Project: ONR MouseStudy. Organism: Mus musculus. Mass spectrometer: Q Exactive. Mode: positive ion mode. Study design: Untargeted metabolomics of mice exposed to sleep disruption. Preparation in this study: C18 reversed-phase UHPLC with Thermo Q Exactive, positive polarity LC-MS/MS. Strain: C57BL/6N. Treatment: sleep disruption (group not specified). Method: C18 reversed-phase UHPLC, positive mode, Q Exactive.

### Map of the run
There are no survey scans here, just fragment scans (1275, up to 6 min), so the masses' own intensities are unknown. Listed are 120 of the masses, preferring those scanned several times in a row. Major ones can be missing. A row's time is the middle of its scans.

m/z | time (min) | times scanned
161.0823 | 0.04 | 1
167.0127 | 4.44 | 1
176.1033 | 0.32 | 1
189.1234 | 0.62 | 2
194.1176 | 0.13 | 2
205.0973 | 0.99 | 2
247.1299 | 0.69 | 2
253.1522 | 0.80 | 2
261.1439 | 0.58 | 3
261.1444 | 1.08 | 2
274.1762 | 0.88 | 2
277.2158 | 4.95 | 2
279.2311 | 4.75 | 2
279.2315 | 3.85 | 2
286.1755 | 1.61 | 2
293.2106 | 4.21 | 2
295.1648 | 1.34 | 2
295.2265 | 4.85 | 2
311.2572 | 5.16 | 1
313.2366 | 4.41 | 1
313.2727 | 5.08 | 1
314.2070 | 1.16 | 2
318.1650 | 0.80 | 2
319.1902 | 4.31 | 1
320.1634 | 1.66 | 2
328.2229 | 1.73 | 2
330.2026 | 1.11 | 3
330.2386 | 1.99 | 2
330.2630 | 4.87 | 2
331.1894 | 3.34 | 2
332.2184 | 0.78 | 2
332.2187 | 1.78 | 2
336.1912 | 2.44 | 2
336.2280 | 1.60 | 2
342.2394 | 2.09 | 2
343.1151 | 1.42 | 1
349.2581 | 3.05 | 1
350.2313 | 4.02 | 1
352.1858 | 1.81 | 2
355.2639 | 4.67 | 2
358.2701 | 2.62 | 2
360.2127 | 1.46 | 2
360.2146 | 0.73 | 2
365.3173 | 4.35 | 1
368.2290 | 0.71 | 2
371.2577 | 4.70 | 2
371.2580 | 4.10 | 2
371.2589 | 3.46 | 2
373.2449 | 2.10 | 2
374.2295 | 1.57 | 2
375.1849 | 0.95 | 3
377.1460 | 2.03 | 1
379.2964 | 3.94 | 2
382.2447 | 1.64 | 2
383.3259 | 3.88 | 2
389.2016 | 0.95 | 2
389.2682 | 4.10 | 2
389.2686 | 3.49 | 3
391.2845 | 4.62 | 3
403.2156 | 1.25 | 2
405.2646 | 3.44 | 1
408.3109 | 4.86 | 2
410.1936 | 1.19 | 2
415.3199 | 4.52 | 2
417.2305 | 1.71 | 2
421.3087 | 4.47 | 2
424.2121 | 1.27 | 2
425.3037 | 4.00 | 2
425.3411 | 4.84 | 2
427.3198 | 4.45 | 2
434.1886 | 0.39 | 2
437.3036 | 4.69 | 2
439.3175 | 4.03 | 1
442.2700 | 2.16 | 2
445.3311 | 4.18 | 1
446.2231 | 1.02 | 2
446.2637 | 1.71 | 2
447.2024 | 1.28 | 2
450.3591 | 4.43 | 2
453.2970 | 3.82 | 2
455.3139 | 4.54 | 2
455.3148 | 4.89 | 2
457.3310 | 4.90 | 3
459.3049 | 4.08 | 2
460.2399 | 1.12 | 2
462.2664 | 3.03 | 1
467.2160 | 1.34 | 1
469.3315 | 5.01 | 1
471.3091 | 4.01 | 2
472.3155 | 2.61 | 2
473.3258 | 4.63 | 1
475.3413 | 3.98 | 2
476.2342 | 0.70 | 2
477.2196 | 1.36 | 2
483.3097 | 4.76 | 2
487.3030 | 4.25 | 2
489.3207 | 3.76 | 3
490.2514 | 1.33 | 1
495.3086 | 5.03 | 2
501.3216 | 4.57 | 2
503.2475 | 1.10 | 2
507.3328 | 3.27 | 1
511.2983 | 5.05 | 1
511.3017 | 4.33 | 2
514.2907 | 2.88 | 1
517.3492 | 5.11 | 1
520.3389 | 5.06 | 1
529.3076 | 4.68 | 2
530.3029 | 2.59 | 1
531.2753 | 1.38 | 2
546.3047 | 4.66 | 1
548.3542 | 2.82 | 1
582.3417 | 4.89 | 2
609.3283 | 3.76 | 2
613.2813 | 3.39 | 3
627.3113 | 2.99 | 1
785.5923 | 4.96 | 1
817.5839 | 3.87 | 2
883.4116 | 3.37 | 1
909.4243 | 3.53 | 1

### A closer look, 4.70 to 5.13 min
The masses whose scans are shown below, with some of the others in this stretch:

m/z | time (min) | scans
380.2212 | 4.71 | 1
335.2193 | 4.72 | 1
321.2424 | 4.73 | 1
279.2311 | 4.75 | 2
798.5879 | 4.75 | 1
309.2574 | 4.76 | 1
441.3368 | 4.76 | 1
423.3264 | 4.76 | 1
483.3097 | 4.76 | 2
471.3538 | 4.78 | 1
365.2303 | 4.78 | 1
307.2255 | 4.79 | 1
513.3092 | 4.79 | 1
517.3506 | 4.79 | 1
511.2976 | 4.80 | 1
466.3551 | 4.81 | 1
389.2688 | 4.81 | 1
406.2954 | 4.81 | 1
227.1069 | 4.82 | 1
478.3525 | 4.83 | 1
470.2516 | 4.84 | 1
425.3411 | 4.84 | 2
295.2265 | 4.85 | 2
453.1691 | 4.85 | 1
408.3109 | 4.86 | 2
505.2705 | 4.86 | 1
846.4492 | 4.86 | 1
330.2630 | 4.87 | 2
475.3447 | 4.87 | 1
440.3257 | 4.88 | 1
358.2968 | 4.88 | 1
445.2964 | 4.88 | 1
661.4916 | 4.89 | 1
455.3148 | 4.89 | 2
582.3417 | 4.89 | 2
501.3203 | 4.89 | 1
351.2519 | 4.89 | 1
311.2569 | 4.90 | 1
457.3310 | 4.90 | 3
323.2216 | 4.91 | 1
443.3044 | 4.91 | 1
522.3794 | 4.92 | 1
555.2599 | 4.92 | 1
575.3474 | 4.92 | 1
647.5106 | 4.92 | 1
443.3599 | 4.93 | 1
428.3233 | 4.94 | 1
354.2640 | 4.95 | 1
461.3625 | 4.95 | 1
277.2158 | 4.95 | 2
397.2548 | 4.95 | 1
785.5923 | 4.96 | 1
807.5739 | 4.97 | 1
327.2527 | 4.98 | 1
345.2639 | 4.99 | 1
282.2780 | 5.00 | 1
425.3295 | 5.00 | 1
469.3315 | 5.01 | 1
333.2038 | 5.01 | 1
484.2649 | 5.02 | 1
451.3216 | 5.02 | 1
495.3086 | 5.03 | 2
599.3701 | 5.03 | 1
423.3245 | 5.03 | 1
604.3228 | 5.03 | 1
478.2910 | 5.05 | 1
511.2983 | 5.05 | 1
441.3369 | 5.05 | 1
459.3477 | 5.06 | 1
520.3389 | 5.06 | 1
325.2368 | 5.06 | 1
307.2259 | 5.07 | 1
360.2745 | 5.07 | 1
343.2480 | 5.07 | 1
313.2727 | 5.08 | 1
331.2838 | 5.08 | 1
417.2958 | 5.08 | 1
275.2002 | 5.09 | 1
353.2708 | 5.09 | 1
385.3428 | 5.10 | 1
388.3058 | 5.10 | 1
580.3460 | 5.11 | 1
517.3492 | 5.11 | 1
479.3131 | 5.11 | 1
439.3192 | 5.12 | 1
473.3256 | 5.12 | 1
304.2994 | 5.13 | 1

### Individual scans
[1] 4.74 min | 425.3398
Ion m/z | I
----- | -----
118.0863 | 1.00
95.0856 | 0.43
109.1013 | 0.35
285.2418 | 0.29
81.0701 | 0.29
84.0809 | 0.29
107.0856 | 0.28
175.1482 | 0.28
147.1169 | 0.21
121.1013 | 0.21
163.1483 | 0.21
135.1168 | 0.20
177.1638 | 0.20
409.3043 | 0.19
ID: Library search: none. No confident formula. By mass alone: 163.1483 C12H19+, 147.1169 C11H15+, 135.1168 C10H15+, 121.1013 C9H13+, 118.0863 C5H12NO2+, 109.1013 C8H13+, 107.0856 C8H11+, 95.0856 C7H11+, 84.0809 C5H10N+, 81.0701 C6H9+. Often a marker: 84.0809 (lysine or pipecolate immonium); isomers are possible.

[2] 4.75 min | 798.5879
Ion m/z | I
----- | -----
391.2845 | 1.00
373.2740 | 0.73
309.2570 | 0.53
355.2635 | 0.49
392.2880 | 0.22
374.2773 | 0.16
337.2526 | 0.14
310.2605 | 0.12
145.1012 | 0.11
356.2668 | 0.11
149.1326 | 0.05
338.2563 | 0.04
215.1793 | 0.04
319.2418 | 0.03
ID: Likely 12-Ketolithocholic acid, CC(CCC(=O)O)C1CCC2C3CCC4CC(O)CCC4(C)C3CC(=O)C12C or a close isomer (C24H38O4, [2M+NH4]+). Another ion of the same compound would help confirm this.
Peak assignments: m/z 145.1012 C11H13+; m/z 149.1326 C11H17+; m/z 309.2570 C23H33+; m/z 337.2526 C24H33O+; m/z 355.2635 C24H35O2+; m/z 373.2740 C24H37O3+; m/z 391.2845 C24H39O4+

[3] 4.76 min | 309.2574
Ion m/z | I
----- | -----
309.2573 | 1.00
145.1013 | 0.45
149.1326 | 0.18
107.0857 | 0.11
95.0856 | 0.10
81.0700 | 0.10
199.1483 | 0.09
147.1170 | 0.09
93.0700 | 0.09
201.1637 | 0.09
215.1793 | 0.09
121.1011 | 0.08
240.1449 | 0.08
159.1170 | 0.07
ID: Ion formula probably C23H33+. May be an in-source fragment.
Peak assignments: m/z 81.0700 C6H9+; m/z 93.0700 C7H9+; m/z 95.0856 C7H11+; m/z 107.0857 C8H11+; m/z 121.1011 C9H13+; m/z 145.1013 C11H13+; m/z 147.1170 C11H15+; m/z 149.1326 C11H17+; m/z 159.1170 C12H15+; m/z 199.1483 C15H19+; m/z 201.1637 C15H21+; m/z 215.1793 C16H23+ (loss of C7H10); m/z 309.2573 C23H33+ precursor

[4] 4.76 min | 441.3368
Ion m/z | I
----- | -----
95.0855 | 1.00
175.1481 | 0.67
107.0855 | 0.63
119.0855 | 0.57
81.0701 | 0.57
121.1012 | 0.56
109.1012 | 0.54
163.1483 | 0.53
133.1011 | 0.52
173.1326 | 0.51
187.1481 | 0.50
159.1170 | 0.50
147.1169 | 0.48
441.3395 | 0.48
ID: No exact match. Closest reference: Asiatic Acid, CC1CCC2(C(=O)O)CCC3(C)C(=CCC4C5(C)CC(O)C(O)C(C)(CO)C5CCC43C)C2C1C ([M+H-H2O]+ 471.3469), shifted by -30.0106 (-CH2O). That gives C29H45O3+. Treat the relationship as a lead only.
Peak assignments: m/z 81.0701 C6H9+; m/z 95.0855 C7H11+; m/z 107.0855 C8H11+; m/z 109.1012 C8H13+; m/z 119.0855 C9H11+; m/z 121.1012 C9H13+; m/z 133.1011 C10H13+; m/z 147.1169 C11H15+; m/z 159.1170 C12H15+; m/z 163.1483 C12H19+; m/z 173.1326 C13H17+; m/z 175.1481 C13H19+; m/z 187.1481 C14H19+; m/z 441.3395 C29H45O3+ precursor

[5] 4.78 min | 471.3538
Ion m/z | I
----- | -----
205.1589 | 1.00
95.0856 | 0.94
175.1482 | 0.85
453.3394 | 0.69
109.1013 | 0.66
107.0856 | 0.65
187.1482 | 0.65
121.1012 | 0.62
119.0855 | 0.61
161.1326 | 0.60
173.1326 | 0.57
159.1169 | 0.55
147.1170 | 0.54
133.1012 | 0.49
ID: Ion formula probably C24H47N4O5+. This spectrum alone may not be enough to confirm it.
Peak assignments: m/z 95.0856 C7H11+; m/z 107.0856 C8H11+; m/z 109.1013 C8H13+; m/z 119.0855 C9H11+; m/z 121.1012 C9H13+; m/z 133.1012 C10H13+; m/z 147.1170 C11H15+; m/z 159.1169 C12H15+; m/z 161.1326 C12H17+; m/z 173.1326 C13H17+; m/z 175.1482 C13H19+; m/z 187.1482 C14H19+; m/z 205.1589 C14H21O+
Possible structures for C24H46N4O5 [M+H]+ (probability): NCCCCCCNC(=O)CCCCC(=O)NCCCCCCNC(=O)CCCCC(=O)O: 0.38; not listed: 0.62

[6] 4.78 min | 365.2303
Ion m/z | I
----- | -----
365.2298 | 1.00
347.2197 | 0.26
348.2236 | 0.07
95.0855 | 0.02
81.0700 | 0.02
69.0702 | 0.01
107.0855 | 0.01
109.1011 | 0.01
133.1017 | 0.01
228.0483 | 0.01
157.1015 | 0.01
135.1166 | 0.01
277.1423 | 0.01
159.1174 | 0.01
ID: Ion formula probably C19H34NaO5+.
Peak assignments: m/z 69.0702 C5H9+; m/z 81.0700 C6H9+; m/z 95.0855 C7H11+; m/z 107.0855 C8H11+; m/z 109.1011 C8H13+; m/z 347.2197 C19H32NaO4+ (loss of H2O); m/z 365.2298 C19H34NaO5+ precursor

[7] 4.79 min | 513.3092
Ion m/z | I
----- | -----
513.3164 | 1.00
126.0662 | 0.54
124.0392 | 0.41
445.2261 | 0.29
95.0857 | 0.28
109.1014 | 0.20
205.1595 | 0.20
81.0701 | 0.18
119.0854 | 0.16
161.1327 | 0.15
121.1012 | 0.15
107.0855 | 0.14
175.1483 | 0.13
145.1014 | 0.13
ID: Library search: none. No confident formula. By mass alone: 161.1327 C12H17+, 145.1014 C11H13+, 121.1012 C9H13+, 119.0854 C9H11+, 109.1014 C8H13+, 107.0855 C8H11+, 95.0857 C7H11+, 81.0701 C6H9+.

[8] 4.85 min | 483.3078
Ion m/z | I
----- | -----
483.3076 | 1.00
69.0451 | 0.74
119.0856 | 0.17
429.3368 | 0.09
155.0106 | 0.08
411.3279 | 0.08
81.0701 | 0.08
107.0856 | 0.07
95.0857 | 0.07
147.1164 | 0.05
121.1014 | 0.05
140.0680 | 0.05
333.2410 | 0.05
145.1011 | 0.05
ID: Likely formula C28H44O5 ([M+Na]+, ion C28H44NaO5+).

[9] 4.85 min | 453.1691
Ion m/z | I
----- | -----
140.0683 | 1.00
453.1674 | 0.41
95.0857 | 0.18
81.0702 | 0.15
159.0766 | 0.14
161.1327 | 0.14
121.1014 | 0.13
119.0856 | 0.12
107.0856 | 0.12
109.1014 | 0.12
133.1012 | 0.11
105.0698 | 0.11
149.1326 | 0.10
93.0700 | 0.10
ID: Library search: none. No confident formula. By mass alone: 161.1327 C12H17+, 149.1326 C11H17+, 133.1012 C10H13+, 121.1014 C9H13+, 119.0856 C9H11+, 109.1014 C8H13+, 107.0856 C8H11+, 105.0698 C8H9+, 95.0857 C7H11+, 93.0700 C7H9+, 81.0702 C6H9+.

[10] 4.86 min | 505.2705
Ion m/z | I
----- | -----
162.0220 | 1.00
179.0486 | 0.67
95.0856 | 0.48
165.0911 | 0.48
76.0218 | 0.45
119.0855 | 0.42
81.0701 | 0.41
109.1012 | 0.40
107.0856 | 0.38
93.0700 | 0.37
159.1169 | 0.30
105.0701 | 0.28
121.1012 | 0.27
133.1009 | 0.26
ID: Ion formula probably C27H41N2O5S+.
Peak assignments: m/z 76.0218 C2H6NS+; m/z 81.0701 C6H9+; m/z 93.0700 C7H9+; m/z 95.0856 C7H11+; m/z 105.0701 C8H9+; m/z 107.0856 C8H11+; m/z 109.1012 C8H13+; m/z 119.0855 C9H11+; m/z 121.1012 C9H13+; m/z 133.1009 C10H13+; m/z 159.1169 C12H15+; m/z 162.0220 C5H8NO3S+; m/z 165.0911 C10H13O2+

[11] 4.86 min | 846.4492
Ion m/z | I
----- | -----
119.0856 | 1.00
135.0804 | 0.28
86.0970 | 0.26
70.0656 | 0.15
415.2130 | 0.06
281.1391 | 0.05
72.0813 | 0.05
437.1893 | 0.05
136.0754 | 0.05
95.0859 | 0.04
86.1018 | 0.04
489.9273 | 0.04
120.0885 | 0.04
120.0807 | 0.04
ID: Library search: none. No confident formula. By mass alone: 119.0856 C9H11+, 86.0970 C5H12N+, 72.0813 C4H10N+, 70.0656 C4H8N+. Often a marker: 86.0970 (leucine or isoleucine immonium); isomers are possible.

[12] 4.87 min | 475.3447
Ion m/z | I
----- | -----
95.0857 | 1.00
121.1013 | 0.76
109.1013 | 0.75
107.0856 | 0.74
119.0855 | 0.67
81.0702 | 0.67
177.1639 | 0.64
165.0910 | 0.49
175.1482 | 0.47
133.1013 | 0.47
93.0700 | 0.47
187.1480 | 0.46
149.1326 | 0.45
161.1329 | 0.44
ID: Ion formula probably C29H47O5+.
Peak assignments: m/z 81.0702 C6H9+; m/z 93.0700 C7H9+; m/z 95.0857 C7H11+; m/z 107.0856 C8H11+; m/z 109.1013 C8H13+; m/z 119.0855 C9H11+; m/z 121.1013 C9H13+; m/z 133.1013 C10H13+; m/z 149.1326 C11H17+; m/z 161.1329 C12H17+; m/z 165.0910 C10H13O2+; m/z 175.1482 C13H19+; m/z 177.1639 C13H21+; m/z 187.1480 C14H19+

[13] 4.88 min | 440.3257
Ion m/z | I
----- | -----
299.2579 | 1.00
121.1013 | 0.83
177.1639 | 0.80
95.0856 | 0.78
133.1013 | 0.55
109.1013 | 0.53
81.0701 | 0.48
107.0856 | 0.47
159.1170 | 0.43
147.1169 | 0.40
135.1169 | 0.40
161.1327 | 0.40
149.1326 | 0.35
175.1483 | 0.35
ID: Ion formula probably C29H43O3+. The selected precursor is its M+1 isotope peak.

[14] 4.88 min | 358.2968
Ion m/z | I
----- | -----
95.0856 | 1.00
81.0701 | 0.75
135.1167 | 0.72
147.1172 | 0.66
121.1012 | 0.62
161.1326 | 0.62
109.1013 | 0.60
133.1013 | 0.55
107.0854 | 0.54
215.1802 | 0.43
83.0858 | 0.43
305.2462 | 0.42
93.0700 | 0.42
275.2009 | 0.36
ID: Likely formula C20H36O4 ([M+NH4]+, ion C20H40NO4+). A better scan would help confirm this.
Peak assignments: m/z 81.0701 C6H9+; m/z 83.0858 C6H11+; m/z 93.0700 C7H9+; m/z 95.0856 C7H11+; m/z 107.0854 C8H11+; m/z 109.1013 C8H13+; m/z 121.1012 C9H13+; m/z 133.1013 C10H13+; m/z 135.1167 C10H15+; m/z 147.1172 C11H15+; m/z 161.1326 C12H17+; m/z 305.2462 C20H33O2+ (loss of 2 H2O + NH3)

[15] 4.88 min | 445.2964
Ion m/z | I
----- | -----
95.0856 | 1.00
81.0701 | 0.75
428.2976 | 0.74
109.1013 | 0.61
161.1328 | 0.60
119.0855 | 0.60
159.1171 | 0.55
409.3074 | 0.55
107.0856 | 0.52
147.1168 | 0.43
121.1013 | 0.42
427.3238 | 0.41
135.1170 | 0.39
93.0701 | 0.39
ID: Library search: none. No confident formula. By mass alone: 161.1328 C12H17+, 159.1171 C12H15+, 147.1168 C11H15+, 135.1170 C10H15+, 121.1013 C9H13+, 119.0855 C9H11+, 109.1013 C8H13+, 107.0856 C8H11+, 95.0856 C7H11+, 93.0701 C7H9+, 81.0701 C6H9+.

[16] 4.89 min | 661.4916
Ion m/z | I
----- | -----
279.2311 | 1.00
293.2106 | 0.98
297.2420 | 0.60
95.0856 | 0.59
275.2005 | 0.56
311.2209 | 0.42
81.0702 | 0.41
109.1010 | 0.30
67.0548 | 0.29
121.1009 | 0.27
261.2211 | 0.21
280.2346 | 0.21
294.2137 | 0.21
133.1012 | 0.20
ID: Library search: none. Candidate ion formulas, none certain: C35H70N2O7P+ 0.09. By mass alone: 133.1012 C10H13+, 121.1009 C9H13+, 109.1010 C8H13+, 95.0856 C7H11+, 81.0702 C6H9+, 67.0548 C5H7+.

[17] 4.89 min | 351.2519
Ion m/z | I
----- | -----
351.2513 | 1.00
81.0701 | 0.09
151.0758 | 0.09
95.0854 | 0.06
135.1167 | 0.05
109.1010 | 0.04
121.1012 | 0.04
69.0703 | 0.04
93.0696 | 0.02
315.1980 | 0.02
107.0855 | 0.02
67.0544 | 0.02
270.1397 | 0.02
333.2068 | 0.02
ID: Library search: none. No confident formula. By mass alone: 135.1167 C10H15+, 121.1012 C9H13+, 109.1010 C8H13+, 107.0855 C8H11+, 95.0854 C7H11+, 93.0696 C7H9+, 81.0701 C6H9+, 69.0703 C5H9+, 67.0544 C5H7+.

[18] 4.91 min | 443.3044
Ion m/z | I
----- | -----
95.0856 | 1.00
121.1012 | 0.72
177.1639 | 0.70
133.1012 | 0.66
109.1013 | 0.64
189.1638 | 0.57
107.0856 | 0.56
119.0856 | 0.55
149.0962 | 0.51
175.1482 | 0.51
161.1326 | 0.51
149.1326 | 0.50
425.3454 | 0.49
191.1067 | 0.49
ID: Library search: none. Candidate ion formulas, none certain: C30H39N2O+ 0.09. By mass alone: 161.1326 C12H17+, 149.1326 C11H17+, 133.1012 C10H13+, 121.1012 C9H13+, 119.0856 C9H11+, 109.1013 C8H13+, 107.0856 C8H11+, 95.0856 C7H11+.

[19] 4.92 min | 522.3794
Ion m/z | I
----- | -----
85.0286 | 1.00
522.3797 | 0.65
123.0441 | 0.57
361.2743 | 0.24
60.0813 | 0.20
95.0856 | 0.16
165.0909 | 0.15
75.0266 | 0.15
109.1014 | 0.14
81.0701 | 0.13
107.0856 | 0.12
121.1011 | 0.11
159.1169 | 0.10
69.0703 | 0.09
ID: Likely formula C30H51NO6 ([M+H]+, ion C30H52NO6+).
Peak assignments: m/z 60.0813 C3H10N+; m/z 69.0703 C5H9+; m/z 81.0701 C6H9+; m/z 85.0286 C4H5O2+; m/z 95.0856 C7H11+; m/z 107.0856 C8H11+; m/z 109.1014 C8H13+; m/z 121.1011 C9H13+; m/z 123.0441 C7H7O2+; m/z 159.1169 C12H15+; m/z 165.0909 C10H13O2+; m/z 361.2743 C23H37O3+; m/z 522.3797 C30H52NO6+ precursor
Possible structures for C30H51NO6 [M+H]+ (probability): C[N+](C)(C)CC(CC(=O)[O-])OC(=O)CCCCCCCCCCCCCCCCc1cc(O)cc(O)c1 (in silico): 0.13; CC(CCCCCCCCCCCCCCc1cc(O)cc(O)c1)C(=O)OC(CC(=O)[O-])C[N+](C)(C)C (in silico): 0.04; not listed: 0.83

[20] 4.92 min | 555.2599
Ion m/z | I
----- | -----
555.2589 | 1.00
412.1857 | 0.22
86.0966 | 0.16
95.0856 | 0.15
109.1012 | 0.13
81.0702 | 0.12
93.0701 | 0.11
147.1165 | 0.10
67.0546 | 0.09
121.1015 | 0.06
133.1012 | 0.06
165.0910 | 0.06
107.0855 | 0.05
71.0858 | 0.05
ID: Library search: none. No confident formula. By mass alone: 147.1165 C11H15+, 133.1012 C10H13+, 121.1015 C9H13+, 109.1012 C8H13+, 107.0855 C8H11+, 95.0856 C7H11+, 93.0701 C7H9+, 86.0966 C5H12N+, 81.0702 C6H9+, 71.0858 C5H11+, 67.0546 C5H7+. Often a marker: 86.0966 (leucine or isoleucine immonium); isomers are possible.

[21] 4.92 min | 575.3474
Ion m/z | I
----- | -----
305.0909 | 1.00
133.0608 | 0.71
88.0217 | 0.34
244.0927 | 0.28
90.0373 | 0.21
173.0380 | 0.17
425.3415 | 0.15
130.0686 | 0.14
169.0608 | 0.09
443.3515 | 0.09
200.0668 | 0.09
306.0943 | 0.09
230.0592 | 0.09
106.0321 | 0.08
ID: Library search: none. No confident formula. By mass alone: 169.0608 C7H9N2O3+.

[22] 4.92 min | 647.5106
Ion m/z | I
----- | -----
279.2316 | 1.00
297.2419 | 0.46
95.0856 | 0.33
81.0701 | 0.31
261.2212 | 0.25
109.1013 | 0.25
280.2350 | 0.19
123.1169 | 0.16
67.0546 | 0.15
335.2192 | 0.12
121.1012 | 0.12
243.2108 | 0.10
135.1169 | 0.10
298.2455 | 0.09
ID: Ion formula probably C36H71O9+. Another ion of the same compound would help confirm this.
Peak assignments: m/z 67.0546 C5H7+; m/z 81.0701 C6H9+; m/z 95.0856 C7H11+; m/z 109.1013 C8H13+; m/z 121.1012 C9H13+; m/z 123.1169 C9H15+; m/z 135.1169 C10H15+; m/z 243.2108 C18H27+; m/z 261.2212 C18H29O+; m/z 279.2316 C18H31O2+; m/z 297.2419 C18H33O3+

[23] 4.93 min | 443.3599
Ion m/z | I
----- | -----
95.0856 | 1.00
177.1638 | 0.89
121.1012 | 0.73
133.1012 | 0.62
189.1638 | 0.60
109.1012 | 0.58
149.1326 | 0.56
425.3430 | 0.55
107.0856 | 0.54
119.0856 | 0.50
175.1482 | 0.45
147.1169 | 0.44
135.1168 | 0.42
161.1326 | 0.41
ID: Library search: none. Candidate ion formulas, none certain: C23H47N4O4+ 0.09. By mass alone: 161.1326 C12H17+, 149.1326 C11H17+, 147.1169 C11H15+, 135.1168 C10H15+, 133.1012 C10H13+, 121.1012 C9H13+, 119.0856 C9H11+, 109.1012 C8H13+, 107.0856 C8H11+, 95.0856 C7H11+.

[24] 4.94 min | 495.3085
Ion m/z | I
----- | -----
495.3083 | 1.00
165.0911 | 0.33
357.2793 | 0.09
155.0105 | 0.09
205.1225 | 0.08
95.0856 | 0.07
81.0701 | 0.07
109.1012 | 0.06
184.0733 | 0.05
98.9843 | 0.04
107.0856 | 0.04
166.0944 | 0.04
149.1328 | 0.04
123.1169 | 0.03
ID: Ion formula probably C29H44NaO5+. Another ion of the same compound would help confirm this.
Peak assignments: m/z 81.0701 C6H9+; m/z 95.0856 C7H11+; m/z 107.0856 C8H11+; m/z 109.1012 C8H13+; m/z 123.1169 C9H15+; m/z 149.1328 C11H17+; m/z 165.0911 C10H13O2+; m/z 205.1225 C13H17O2+; m/z 357.2793 C24H37O2+; m/z 495.3083 C29H44NaO5+ precursor

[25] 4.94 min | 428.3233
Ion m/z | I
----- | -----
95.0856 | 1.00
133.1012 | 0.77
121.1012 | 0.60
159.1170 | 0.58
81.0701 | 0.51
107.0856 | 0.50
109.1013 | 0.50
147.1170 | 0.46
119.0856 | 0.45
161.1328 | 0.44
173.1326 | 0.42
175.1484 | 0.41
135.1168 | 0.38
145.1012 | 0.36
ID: Ion formula probably C28H43O3+. The selected precursor is its M+1 isotope peak.

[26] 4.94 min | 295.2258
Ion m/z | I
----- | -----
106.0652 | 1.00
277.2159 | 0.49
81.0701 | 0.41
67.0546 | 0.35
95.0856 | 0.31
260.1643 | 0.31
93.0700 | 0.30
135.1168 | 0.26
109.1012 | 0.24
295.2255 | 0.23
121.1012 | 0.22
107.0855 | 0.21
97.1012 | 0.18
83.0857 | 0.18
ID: Composition C18H31O3+; not identified further.
Peak assignments: m/z 67.0546 C5H7+; m/z 81.0701 C6H9+; m/z 83.0857 C6H11+; m/z 93.0700 C7H9+; m/z 95.0856 C7H11+; m/z 97.1012 C7H13+; m/z 107.0855 C8H11+; m/z 109.1012 C8H13+; m/z 121.1012 C9H13+; m/z 135.1168 C10H15+; m/z 277.2159 C18H29O2+ (loss of H2O); m/z 295.2255 C18H31O3+ precursor

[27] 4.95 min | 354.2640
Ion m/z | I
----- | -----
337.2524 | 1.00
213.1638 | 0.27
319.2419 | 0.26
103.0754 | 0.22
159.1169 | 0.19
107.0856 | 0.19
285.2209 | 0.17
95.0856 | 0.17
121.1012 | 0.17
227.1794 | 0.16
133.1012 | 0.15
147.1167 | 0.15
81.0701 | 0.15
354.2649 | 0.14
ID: Composition C20H36NO4+; not identified further. A better scan would help confirm this.
Peak assignments: m/z 81.0701 C6H9+; m/z 95.0856 C7H11+; m/z 103.0754 C5H11O2+; m/z 107.0856 C8H11+; m/z 121.1012 C9H13+; m/z 133.1012 C10H13+; m/z 147.1167 C11H15+; m/z 159.1169 C12H15+; m/z 227.1794 C17H23+; m/z 354.2649 C20H36NO4+ precursor

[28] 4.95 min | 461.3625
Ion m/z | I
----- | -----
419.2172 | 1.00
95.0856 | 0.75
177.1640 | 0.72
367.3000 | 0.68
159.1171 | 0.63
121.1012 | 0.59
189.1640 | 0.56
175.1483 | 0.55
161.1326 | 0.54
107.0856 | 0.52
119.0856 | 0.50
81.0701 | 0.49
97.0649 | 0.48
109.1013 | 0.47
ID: Likely formula C29H48O4 ([M+H]+, ion C29H49O4+).
Peak assignments: m/z 81.0701 C6H9+; m/z 95.0856 C7H11+; m/z 97.0649 C6H9O+; m/z 107.0856 C8H11+; m/z 109.1013 C8H13+; m/z 119.0856 C9H11+; m/z 121.1012 C9H13+; m/z 159.1171 C12H15+; m/z 161.1326 C12H17+; m/z 175.1483 C13H19+; m/z 177.1640 C13H21+; m/z 189.1640 C14H21+; m/z 367.3000 C26H39O+

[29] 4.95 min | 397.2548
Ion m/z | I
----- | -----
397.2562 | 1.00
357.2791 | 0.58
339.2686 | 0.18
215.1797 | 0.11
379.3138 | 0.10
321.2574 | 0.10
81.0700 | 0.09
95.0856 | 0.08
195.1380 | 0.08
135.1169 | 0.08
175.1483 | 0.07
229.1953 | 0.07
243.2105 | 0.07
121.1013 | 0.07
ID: Ion formula probably C20H38NaO6+. Another ion of the same compound would help confirm this.

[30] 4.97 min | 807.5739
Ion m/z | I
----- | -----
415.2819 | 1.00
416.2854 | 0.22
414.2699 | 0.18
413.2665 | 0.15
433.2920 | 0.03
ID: Composition C48H80NaO8+; not identified further.

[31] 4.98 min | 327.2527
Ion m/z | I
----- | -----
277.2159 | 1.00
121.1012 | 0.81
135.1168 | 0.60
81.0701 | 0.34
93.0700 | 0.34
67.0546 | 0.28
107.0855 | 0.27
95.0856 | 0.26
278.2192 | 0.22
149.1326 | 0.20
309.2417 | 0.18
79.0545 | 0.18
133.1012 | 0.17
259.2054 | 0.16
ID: Composition C19H35O4+; not identified further.
Peak assignments: m/z 67.0546 C5H7+; m/z 79.0545 C6H7+; m/z 81.0701 C6H9+; m/z 93.0700 C7H9+; m/z 95.0856 C7H11+; m/z 107.0855 C8H11+; m/z 121.1012 C9H13+; m/z 133.1012 C10H13+; m/z 135.1168 C10H15+; m/z 149.1326 C11H17+; m/z 259.2054 C18H27O+; m/z 277.2159 C18H29O2+; m/z 309.2417 C19H33O3+ (loss of H2O)

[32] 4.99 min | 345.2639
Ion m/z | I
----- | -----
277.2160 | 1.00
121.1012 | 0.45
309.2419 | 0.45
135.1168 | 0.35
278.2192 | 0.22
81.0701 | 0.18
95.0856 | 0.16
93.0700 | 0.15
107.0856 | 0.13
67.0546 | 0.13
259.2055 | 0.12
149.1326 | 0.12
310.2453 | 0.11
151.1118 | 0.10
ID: Tentatively the lipid FA 18:1;O3 methyl ester (C19H36O5, [M+H]+).
Peak assignments: m/z 67.0546 C5H7+; m/z 81.0701 C6H9+; m/z 93.0700 C7H9+; m/z 95.0856 C7H11+; m/z 107.0856 C8H11+; m/z 121.1012 C9H13+; m/z 135.1168 C10H15+; m/z 149.1326 C11H17+; m/z 151.1118 C10H15O+; m/z 259.2055 C18H27O+; m/z 277.2160 C18H29O2+; m/z 309.2419 C19H33O3+ (loss of 2 H2O)

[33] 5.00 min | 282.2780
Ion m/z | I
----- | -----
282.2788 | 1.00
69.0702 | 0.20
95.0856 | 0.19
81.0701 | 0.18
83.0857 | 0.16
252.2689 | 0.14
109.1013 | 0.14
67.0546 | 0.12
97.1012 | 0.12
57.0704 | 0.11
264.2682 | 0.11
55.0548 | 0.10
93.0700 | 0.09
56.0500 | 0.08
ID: Composition C18H36NO+; not identified further.
Peak assignments: m/z 55.0548 C4H7+; m/z 56.0500 C3H6N+; m/z 57.0704 C4H9+; m/z 67.0546 C5H7+; m/z 69.0702 C5H9+; m/z 81.0701 C6H9+; m/z 83.0857 C6H11+; m/z 93.0700 C7H9+; m/z 95.0856 C7H11+; m/z 97.1012 C7H13+; m/z 109.1013 C8H13+; m/z 252.2689 C17H34N+ (loss of CH2O); m/z 264.2682 C18H34N+ (loss of H2O); m/z 282.2788 C18H36NO+ precursor

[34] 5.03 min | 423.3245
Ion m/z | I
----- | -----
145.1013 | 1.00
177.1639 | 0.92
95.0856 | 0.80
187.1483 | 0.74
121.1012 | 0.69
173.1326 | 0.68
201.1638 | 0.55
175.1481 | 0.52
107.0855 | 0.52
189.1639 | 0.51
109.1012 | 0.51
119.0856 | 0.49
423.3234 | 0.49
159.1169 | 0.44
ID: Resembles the [M+H-H2O]+ spectrum of 3-Hydroxy-11-ursen-28,13-olide (CC1CCC23CCC4(C)C5(C)CCC6C(C)(C)C(O)CCC6(C)C5C=CC4(OC2=O)C3C1C, m/z 437.3414); the precursor differs by -CH2. Ion formula C29H43O2+. Treat the relationship as a lead only.
Peak assignments: m/z 95.0856 C7H11+; m/z 107.0855 C8H11+; m/z 109.1012 C8H13+; m/z 119.0856 C9H11+; m/z 121.1012 C9H13+; m/z 145.1013 C11H13+; m/z 159.1169 C12H15+; m/z 173.1326 C13H17+; m/z 175.1481 C13H19+; m/z 177.1639 C13H21+; m/z 187.1483 C14H19+; m/z 189.1639 C14H21+; m/z 201.1638 C15H21+; m/z 423.3234 C29H43O2+ precursor

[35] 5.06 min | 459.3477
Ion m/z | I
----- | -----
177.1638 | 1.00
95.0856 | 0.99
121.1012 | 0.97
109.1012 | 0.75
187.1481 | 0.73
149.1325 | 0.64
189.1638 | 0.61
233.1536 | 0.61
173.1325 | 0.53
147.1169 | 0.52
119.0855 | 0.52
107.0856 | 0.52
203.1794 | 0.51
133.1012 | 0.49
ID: Putatively Platanic acid (C29H46O4, [M+H]+): CC(=O)C1CCC2(C(=O)O)CCC3(C)C(CCC4C5(C)CCC(O)C(C)(C)C5CCC43C)C12.
Peak assignments: m/z 95.0856 C7H11+; m/z 107.0856 C8H11+; m/z 109.1012 C8H13+; m/z 119.0855 C9H11+; m/z 121.1012 C9H13+; m/z 133.1012 C10H13+; m/z 147.1169 C11H15+; m/z 149.1325 C11H17+; m/z 173.1325 C13H17+; m/z 177.1638 C13H21+; m/z 187.1481 C14H19+; m/z 189.1638 C14H21+; m/z 203.1794 C15H23+; m/z 233.1536 C15H21O2+

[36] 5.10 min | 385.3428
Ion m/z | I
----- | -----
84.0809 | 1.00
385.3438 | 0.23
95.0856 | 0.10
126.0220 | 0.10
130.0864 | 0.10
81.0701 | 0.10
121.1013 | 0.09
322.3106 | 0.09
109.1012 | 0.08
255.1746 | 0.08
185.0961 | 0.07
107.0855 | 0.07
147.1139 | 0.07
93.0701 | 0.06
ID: Likely formula C22H44N2O3 ([M+H]+, ion C22H45N2O3+).
Peak assignments: m/z 81.0701 C6H9+; m/z 84.0809 C5H10N+; m/z 93.0701 C7H9+; m/z 95.0856 C7H11+; m/z 107.0855 C8H11+; m/z 109.1012 C8H13+; m/z 121.1013 C9H13+; m/z 130.0864 C6H12NO2+; m/z 322.3106 C21H40NO+ (loss of CH5NO2); m/z 385.3438 C22H45N2O3+ precursor
Possible structures for C22H44N2O3 [M+H]+ (probability): 2-amino-6-(hexadecanoylamino)hexanoic acid, CCCCCCCCCCCCCCCC(=O)NCCCCC(N)C(=O)O: 0.15; Lys-C16:0, CCCCCCCCCCCCCCCC(=O)NC(CCCCN)C(=O)O: 0.08; not listed: 0.77

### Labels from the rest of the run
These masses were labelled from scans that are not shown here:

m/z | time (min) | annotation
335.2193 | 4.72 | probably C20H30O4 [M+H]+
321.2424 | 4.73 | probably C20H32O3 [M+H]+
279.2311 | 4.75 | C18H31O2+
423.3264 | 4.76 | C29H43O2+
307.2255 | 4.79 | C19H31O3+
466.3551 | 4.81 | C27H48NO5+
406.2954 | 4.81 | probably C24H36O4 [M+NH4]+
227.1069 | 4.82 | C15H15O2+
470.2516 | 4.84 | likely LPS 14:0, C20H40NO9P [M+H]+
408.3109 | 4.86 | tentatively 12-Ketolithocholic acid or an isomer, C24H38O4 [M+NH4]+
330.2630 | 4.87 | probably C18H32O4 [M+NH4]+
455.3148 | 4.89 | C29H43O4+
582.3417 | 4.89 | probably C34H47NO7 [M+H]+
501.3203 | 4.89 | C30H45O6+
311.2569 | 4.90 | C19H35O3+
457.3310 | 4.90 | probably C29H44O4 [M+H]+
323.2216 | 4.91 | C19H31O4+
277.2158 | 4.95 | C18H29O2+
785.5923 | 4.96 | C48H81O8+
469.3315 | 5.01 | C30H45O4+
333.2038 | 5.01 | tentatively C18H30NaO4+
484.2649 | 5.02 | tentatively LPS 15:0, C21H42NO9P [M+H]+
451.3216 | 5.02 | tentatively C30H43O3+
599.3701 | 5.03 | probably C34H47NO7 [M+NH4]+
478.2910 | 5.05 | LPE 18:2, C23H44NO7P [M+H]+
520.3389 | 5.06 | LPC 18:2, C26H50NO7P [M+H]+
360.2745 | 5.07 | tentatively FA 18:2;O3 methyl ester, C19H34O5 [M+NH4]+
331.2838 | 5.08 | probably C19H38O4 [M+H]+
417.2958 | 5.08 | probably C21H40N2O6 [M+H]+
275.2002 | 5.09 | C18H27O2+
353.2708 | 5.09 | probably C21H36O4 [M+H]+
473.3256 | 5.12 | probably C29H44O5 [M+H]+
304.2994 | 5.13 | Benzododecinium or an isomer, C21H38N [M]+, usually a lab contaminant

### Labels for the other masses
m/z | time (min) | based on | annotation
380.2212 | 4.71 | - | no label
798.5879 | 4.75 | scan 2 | likely 12-Ketolithocholic acid or an isomer, C24H38O4 [2M+NH4]+
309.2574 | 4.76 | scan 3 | tentatively C23H33+
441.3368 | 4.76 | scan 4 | C29H45O3+
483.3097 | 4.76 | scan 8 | probably C28H44O5 [M+Na]+
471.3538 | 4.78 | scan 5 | tentatively C24H47N4O5+
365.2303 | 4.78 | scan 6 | tentatively C19H34NaO5+
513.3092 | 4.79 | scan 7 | no label
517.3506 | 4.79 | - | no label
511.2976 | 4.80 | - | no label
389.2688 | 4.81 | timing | probably [M+H]+ of the molecule that gives 406.2954 (C24H36O4)
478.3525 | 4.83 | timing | probably [M+NH4]+ of the molecule that gives 483.3097 (C28H44O5)
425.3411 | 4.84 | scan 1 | no label
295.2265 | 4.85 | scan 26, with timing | probably [M+H-H2O]+ of the molecule that gives 330.2630 (C18H32O4)
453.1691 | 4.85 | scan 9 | no label
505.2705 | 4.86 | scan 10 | tentatively C27H41N2O5S+
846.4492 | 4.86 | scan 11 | no label
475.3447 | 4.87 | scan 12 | tentatively C29H47O5+
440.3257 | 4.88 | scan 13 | perhaps an isotope peak of C29H43O3+
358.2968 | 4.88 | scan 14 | probably C20H36O4 [M+NH4]+
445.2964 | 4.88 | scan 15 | no label
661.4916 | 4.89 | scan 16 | no label
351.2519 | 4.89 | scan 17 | no label
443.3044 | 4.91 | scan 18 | no label
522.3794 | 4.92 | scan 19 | probably C30H51NO6 [M+H]+
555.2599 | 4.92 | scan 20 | no label
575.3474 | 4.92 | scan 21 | no label
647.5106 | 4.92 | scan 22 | tentatively C36H71O9+
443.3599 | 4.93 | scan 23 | no label
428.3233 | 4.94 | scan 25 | perhaps an isotope peak of C28H43O3+
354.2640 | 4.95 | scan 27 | probably C20H36NO4+
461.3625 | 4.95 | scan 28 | probably C29H48O4 [M+H]+
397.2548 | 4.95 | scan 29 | tentatively C20H38NaO6+
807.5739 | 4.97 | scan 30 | C48H80NaO8+
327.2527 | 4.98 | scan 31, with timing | probably [M+H-H2O]+ of the molecule that gives 345.2639 (tentatively FA 18:1;O3 methyl ester)
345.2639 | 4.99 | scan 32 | tentatively FA 18:1;O3 methyl ester, C19H36O5 [M+H]+
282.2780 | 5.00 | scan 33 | C18H36NO+
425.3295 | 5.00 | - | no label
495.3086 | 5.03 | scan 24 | tentatively C29H44NaO5+
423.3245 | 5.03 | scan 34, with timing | probably [M+H-2H2O]+ of the molecule that gives 459.3477 (putatively Platanic acid)
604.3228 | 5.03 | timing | probably [M+Na]+ of the molecule that gives 599.3701 (C34H47NO7)
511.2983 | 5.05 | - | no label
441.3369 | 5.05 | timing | probably [M+H-H2O]+ of the molecule that gives 459.3477 (putatively Platanic acid)
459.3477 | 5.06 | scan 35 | putatively Platanic acid, C29H46O4 [M+H]+
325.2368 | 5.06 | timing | probably [M+H-H2O]+ of the molecule that gives 360.2745 (tentatively FA 18:2;O3 methyl ester)
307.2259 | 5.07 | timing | probably [M+H-2H2O]+ of the molecule that gives 360.2745 (tentatively FA 18:2;O3 methyl ester)
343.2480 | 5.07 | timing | probably [M+H]+ of the molecule that gives 360.2745 (tentatively FA 18:2;O3 methyl ester)
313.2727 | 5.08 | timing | probably [M+H-H2O]+ of the molecule that gives 331.2838 (C19H38O4)
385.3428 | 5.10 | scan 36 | probably C22H44N2O3 [M+H]+
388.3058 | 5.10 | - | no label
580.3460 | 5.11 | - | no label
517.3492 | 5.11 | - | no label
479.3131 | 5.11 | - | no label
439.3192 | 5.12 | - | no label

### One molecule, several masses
- At 4.76 min, 2 masses probably come from one molecule, C28H44O5: 483.3097 [M+Na]+ and 478.3525 [M+NH4]+.
- At 4.81 min, 2 masses probably come from one molecule, C24H36O4: 406.2954 [M+NH4]+ and 389.2688 [M+H]+.
- At 4.87 min, 2 masses probably come from one molecule, C18H32O4: 330.2630 [M+NH4]+ and 295.2265 [M+H-H2O]+.
- At 4.99 min, 2 masses probably come from one molecule, tentatively FA 18:1;O3 methyl ester (C19H36O5): 345.2639 [M+H]+ and 327.2527 [M+H-H2O]+.
- At 5.03 min, 2 masses probably come from one molecule, C34H47NO7: 599.3701 [M+NH4]+ and 604.3228 [M+Na]+.
- At 5.06 min, 3 masses probably come from one molecule, putatively Platanic acid (C29H46O4): 459.3477 [M+H]+, 441.3369 [M+H-H2O]+ and 423.3245 [M+H-2H2O]+.
- At 5.07 min, 4 masses probably come from one molecule, tentatively FA 18:2;O3 methyl ester (C19H34O5): 360.2745 [M+NH4]+, 343.2480 [M+H]+, 325.2368 [M+H-H2O]+ and 307.2259 [M+H-2H2O]+.
- At 5.08 min, 2 masses probably come from one molecule, C19H38O4: 331.2838 [M+H]+ and 313.2727 [M+H-H2O]+.